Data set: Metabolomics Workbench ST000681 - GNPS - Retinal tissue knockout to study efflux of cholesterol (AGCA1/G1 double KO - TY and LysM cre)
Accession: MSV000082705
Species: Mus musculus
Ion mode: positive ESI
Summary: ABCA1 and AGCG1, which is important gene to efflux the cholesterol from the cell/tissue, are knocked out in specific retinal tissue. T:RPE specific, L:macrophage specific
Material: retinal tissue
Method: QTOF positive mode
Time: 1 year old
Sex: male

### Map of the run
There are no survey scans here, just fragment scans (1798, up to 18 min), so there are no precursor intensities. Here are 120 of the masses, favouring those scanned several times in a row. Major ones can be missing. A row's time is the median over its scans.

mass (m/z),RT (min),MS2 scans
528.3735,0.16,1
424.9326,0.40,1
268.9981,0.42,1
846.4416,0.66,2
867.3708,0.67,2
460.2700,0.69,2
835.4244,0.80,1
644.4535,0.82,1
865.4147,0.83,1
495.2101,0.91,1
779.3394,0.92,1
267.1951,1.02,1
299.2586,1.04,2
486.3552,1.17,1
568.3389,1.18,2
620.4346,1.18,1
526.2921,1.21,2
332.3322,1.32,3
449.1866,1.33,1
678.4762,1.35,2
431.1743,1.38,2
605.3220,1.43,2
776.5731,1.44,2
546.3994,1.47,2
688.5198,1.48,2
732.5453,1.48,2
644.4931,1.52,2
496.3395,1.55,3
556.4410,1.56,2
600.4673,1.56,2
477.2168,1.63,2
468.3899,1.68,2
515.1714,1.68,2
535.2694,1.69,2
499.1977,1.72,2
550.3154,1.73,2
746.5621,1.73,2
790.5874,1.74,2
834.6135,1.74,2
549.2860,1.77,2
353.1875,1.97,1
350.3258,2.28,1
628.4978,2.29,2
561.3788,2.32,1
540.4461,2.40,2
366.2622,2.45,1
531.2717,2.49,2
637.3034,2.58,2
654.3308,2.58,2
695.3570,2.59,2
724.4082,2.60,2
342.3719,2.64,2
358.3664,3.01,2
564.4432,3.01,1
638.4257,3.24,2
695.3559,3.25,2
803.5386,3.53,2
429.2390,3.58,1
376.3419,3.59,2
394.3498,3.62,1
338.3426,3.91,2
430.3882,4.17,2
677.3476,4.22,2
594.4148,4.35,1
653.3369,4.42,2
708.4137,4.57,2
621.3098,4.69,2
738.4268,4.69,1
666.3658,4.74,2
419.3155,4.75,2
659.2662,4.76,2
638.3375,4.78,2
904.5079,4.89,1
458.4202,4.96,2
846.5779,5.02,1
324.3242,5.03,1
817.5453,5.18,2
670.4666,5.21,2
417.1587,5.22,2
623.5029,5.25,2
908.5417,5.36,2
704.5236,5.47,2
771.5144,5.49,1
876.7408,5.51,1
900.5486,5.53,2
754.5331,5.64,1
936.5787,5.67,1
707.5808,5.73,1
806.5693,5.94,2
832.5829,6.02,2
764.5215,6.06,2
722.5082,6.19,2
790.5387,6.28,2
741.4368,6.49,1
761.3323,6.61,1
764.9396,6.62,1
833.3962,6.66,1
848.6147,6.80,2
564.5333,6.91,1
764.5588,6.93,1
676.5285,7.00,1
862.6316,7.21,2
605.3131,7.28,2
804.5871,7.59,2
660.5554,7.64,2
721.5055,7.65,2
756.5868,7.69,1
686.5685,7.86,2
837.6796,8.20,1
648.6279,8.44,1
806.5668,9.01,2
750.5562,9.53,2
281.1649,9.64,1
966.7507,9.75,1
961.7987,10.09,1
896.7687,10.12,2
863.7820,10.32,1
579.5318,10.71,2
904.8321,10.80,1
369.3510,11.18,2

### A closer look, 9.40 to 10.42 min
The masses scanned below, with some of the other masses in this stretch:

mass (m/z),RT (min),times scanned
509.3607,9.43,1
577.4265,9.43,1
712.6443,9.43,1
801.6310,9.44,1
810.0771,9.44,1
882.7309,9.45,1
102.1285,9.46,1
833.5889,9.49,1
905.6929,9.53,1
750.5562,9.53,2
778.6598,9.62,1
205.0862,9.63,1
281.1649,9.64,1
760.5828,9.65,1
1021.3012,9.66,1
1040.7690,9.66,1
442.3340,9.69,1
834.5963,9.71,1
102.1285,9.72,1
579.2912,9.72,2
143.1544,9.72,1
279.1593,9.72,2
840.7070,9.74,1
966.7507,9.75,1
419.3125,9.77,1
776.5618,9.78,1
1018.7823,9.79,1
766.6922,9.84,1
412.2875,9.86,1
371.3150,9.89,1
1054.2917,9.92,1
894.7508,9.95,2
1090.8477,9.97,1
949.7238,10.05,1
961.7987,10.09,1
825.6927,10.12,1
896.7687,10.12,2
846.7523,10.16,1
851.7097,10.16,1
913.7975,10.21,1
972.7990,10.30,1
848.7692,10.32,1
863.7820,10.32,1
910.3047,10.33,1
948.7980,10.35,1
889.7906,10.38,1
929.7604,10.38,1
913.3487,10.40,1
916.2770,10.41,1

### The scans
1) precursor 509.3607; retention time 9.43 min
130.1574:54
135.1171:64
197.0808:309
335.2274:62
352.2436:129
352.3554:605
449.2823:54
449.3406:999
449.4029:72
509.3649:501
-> Tentative composition C33H49O4+. Estimated probability 0.57.
Annotated peaks:
  m/z 509.3649 precursor
  m/z 449.3406 C31H45O2+ (loss of C2H4O2)
  m/z 197.0808 C10H13O4+
  m/z 135.1171 C10H15+

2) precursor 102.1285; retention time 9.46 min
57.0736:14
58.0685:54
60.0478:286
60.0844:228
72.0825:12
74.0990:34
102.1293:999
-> Tentative composition C6H16N+.

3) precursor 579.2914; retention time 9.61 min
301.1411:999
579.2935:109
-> Tentative composition C32H44NaO8+. Estimated probability 0.81.
Annotated peaks:
  m/z 579.2935 precursor
  m/z 301.1411 C16H22NaO4+

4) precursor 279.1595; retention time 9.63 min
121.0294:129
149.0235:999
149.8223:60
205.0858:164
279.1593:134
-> Likely Dibutyl phthalate, CCCCOC(=O)c1ccccc1C(=O)OCCCC or a close isomer (C16H22O4, [M+H]+). Estimated probability 0.79. Likely class: Benzene and substituted derivatives.
Annotated peaks:
  m/z 279.1593 precursor
  m/z 205.0858 C12H13O3+ (loss of C4H10O)
  m/z 149.0235 C8H5O3+
  m/z 121.0294 C7H5O2+

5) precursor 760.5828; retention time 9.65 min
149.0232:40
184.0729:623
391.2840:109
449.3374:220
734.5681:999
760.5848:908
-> phosphatidylcholine; PC 34:1; C42H82NO8P; [M+H]+.
Annotated peaks:
  m/z 760.5848 precursor
  m/z 734.5681 C40H81NO8P+ (loss of C2H2)
  m/z 449.3374 C24H50O5P+
  m/z 391.2840 C24H39O4+
  m/z 184.0729 C5H15NO4P+
  m/z 149.0232 C8H5O3+

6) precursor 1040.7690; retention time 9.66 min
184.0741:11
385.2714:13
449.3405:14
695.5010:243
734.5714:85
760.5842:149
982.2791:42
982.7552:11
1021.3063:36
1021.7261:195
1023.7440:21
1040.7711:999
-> Tentative composition C67H103NNaO6+. This ion alone may not settle the call. Estimated probability 0.82.
Annotated peaks:
  m/z 1040.7711 precursor
  m/z 1023.7440 C67H100NaO6+ (loss of NH3)
  m/z 385.2714 C23H38NaO3+

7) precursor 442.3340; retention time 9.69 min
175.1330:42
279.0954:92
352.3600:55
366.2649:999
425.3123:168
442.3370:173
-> Tentatively PPG (7), CC(O)COC(C)COC(C)COC(C)COC(C)COC(C)COC(C)CO or a related isomer (C21H44O8, [M+NH4]+). A better scan would help confirm this. Estimated probability 0.57.
Chance of each structure for C21H44O8 [M+NH4]+:
  0.28 PPG (7), CC(O)COC(C)COC(C)COC(C)COC(C)COC(C)COC(C)CO
  0.72 not listed
Annotated peaks:
  m/z 442.3370 precursor
  m/z 425.3123 C21H45O8+ (loss of NH3)
  m/z 175.1330 C9H19O3+

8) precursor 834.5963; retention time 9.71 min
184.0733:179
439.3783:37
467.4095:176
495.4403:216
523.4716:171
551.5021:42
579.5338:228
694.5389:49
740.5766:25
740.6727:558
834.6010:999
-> Tentative composition C48H85NO8P+. Estimated probability 0.51.
Annotated peaks:
  m/z 834.6010 precursor
  m/z 740.5766 C46H79NO4P+ (loss of C2H6O4)
  m/z 579.5338 C37H71O4+
  m/z 551.5021 C35H67O4+
  m/z 523.4716 C33H63O4+
  m/z 495.4403 C31H59O4+
  m/z 467.4095 C29H55O4+
  m/z 439.3783 C27H51O4+
  m/z 184.0733 C5H15NO4P+

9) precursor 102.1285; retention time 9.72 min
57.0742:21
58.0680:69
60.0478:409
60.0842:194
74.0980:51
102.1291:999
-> Tentative composition C6H16N+.

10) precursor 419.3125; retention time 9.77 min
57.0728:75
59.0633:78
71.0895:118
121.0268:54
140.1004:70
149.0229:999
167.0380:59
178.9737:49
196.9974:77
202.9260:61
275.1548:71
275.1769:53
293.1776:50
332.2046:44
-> Tentatively Diisononyl phthalate, CC(C)CCCCCCOC(=O)c1ccccc1C(=O)OCCCCCCC(C)C or a related isomer (C26H42O4, [M+H]+). Estimated probability 0.56. Likely class: Benzene and substituted derivatives.
Chance of each structure for C26H42O4 [M+H]+:
  0.10 Diisononyl phthalate, CC(C)CCCCCCOC(=O)c1ccccc1C(=O)OCCCCCCC(C)C
  0.07 Octyl decyl phthalate, CCCCCCCCCCOC(=O)c1ccccc1C(=O)OCCCCCCCC
  0.04 Dinonyl phthalate, CCCCCCCCCOC(=O)c1ccccc1C(=O)OCCCCCCCCC
  0.03 CCCCCCCCCOC(=O)c1ccccc1C(=O)OCCC(C)CC(C)(C)C
  0.03 CC(C)CCCCCCCCOC(=O)c1ccccc1C(=O)OCCCCC(C)C
  0.73 not listed
Annotated peaks:
  m/z 293.1776 C17H25O4+
  m/z 149.0229 C8H5O3+

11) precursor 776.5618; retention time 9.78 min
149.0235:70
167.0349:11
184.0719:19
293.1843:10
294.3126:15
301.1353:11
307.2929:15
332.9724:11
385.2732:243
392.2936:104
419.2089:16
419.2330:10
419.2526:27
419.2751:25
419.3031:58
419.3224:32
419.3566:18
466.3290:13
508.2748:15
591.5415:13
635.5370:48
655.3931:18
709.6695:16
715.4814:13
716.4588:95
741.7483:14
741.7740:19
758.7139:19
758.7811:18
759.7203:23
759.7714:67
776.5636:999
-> Tentative composition C45H79NO7P+. Estimated probability 0.81. Likely class: Glycerophospholipids.
Annotated peaks:
  m/z 776.5636 precursor
  m/z 419.2330 C24H36O4P+
  m/z 167.0349 C8H7O4+
  m/z 149.0235 C8H5O3+

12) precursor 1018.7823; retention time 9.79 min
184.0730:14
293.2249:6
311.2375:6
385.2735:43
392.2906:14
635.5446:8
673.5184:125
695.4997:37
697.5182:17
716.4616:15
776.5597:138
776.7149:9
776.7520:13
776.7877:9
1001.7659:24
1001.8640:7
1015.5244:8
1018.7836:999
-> Tentative composition C67H104NO6+. Estimated probability 0.77.
Annotated peaks:
  m/z 1018.7836 precursor
  m/z 1001.7659 C67H101O6+ (loss of NH3)
  m/z 776.5597 C52H74NO4+
  m/z 697.5182 C47H69O4+
  m/z 695.4997 C47H67O4+
  m/z 673.5184 C45H69O4+
  m/z 385.2735 C25H37O3+
  m/z 311.2375 C22H31O+
  m/z 293.2249 C22H29+

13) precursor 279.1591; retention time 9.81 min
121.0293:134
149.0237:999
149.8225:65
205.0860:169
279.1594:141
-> Likely Dibutyl phthalate, CCCCOC(=O)c1ccccc1C(=O)OCCCC or a close isomer (C16H22O4, [M+H]+). Estimated probability 0.79. Likely class: Benzene and substituted derivatives.
Annotated peaks:
  m/z 279.1594 precursor
  m/z 205.0860 C12H13O3+ (loss of C4H10O)
  m/z 149.0237 C8H5O3+
  m/z 121.0293 C7H5O2+

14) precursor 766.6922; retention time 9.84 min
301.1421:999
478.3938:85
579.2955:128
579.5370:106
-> Ion formula C47H92NO6+; adduct and structure open.

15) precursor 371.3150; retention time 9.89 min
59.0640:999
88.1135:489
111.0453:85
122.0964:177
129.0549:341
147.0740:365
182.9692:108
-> Fragments with one fitting formula: 122.0964 C8H12N+, 111.0453 C6H7O2+, 88.1135 C5H14N+.

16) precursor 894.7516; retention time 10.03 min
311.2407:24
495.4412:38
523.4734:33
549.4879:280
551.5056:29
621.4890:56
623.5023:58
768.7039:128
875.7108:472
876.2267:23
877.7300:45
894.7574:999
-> Ion formula C57H100NO6+; adduct and structure open. Estimated probability 0.99. Likely class: Glycerolipids.
Annotated peaks:
  m/z 894.7574 precursor
  m/z 877.7300 C57H97O6+ (loss of NH3)
  m/z 623.5023 C41H67O4+
  m/z 621.4890 C41H65O4+
  m/z 551.5056 C35H67O4+
  m/z 549.4879 C35H65O4+
  m/z 523.4734 C33H63O4+
  m/z 495.4412 C31H59O4+

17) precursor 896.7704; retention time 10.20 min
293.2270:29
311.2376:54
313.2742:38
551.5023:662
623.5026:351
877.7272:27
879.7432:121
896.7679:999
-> triacylglycerol; TG 54:6; C57H98O6; [M+NH4]+. Sum composition; the individual chains are not resolved.
Annotated peaks:
  m/z 896.7679 precursor
  m/z 879.7432 C57H99O6+ (loss of NH3)
  m/z 623.5026 C41H67O4+
  m/z 551.5023 C35H67O4+
  m/z 313.2742 C19H37O3+
  m/z 311.2376 C22H31O+
  m/z 293.2270 C22H29+

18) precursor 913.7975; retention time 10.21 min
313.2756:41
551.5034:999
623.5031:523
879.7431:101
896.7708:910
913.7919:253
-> Tentative composition C57H105N2O6+. Estimated probability 0.52.
Annotated peaks:
  m/z 913.7919 precursor
  m/z 896.7708 C57H102NO6+ (loss of NH3)
  m/z 623.5031 C36H67N2O6+
  m/z 551.5034 C35H67O4+
  m/z 313.2756 C19H37O3+

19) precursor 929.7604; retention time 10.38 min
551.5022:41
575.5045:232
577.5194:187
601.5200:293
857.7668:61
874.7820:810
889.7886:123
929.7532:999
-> Tentative composition C61H101O6+.

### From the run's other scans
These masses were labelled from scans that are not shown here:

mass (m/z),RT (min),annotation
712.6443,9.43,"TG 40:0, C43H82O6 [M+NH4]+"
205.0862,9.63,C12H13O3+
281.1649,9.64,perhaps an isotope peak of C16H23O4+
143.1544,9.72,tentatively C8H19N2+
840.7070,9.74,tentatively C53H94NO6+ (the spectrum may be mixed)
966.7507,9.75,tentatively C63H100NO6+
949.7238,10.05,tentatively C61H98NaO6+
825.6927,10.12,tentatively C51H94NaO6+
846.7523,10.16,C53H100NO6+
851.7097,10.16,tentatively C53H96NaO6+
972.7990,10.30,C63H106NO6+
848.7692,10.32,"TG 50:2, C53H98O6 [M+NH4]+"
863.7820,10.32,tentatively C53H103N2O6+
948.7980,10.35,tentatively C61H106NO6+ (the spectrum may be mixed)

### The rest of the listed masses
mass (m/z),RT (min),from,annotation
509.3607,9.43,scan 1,tentatively C33H49O4+
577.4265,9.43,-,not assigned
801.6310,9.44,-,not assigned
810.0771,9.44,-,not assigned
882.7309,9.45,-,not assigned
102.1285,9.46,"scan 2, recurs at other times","tentatively C6H16N+ (perhaps background, or a peak's tail)"
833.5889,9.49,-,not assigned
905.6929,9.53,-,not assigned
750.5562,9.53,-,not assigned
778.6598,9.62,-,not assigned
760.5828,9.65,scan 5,"PC 34:1, C42H82NO8P [M+H]+"
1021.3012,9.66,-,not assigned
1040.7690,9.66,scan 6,tentatively C67H103NNaO6+
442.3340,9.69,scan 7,"tentatively PPG (7) or an isomer, C21H44O8 [M+NH4]+, usually a lab contaminant"
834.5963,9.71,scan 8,tentatively C48H85NO8P+
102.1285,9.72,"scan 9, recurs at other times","tentatively C6H16N+ (perhaps background, or a peak's tail)"
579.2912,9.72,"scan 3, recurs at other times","tentatively C32H44NaO8+ (perhaps background, or a peak's tail)"
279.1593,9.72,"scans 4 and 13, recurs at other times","likely Dibutyl phthalate or an isomer, C16H22O4 [M+H]+, usually a lab contaminant (perhaps background, or a peak's tail)"
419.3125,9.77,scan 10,"tentatively Diisononyl phthalate or an isomer, C26H42O4 [M+H]+, usually a lab contaminant"
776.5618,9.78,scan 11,tentatively C45H79NO7P+
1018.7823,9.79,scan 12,tentatively C67H104NO6+
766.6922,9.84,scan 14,probably C47H92NO6+
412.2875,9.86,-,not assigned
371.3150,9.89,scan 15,not assigned
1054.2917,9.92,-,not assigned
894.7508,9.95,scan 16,C57H100NO6+
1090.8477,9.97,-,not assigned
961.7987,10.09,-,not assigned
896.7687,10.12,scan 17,"TG 54:6, C57H98O6 [M+NH4]+"
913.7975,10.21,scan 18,tentatively C57H105N2O6+
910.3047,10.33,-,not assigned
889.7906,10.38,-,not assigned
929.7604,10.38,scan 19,tentatively C61H101O6+
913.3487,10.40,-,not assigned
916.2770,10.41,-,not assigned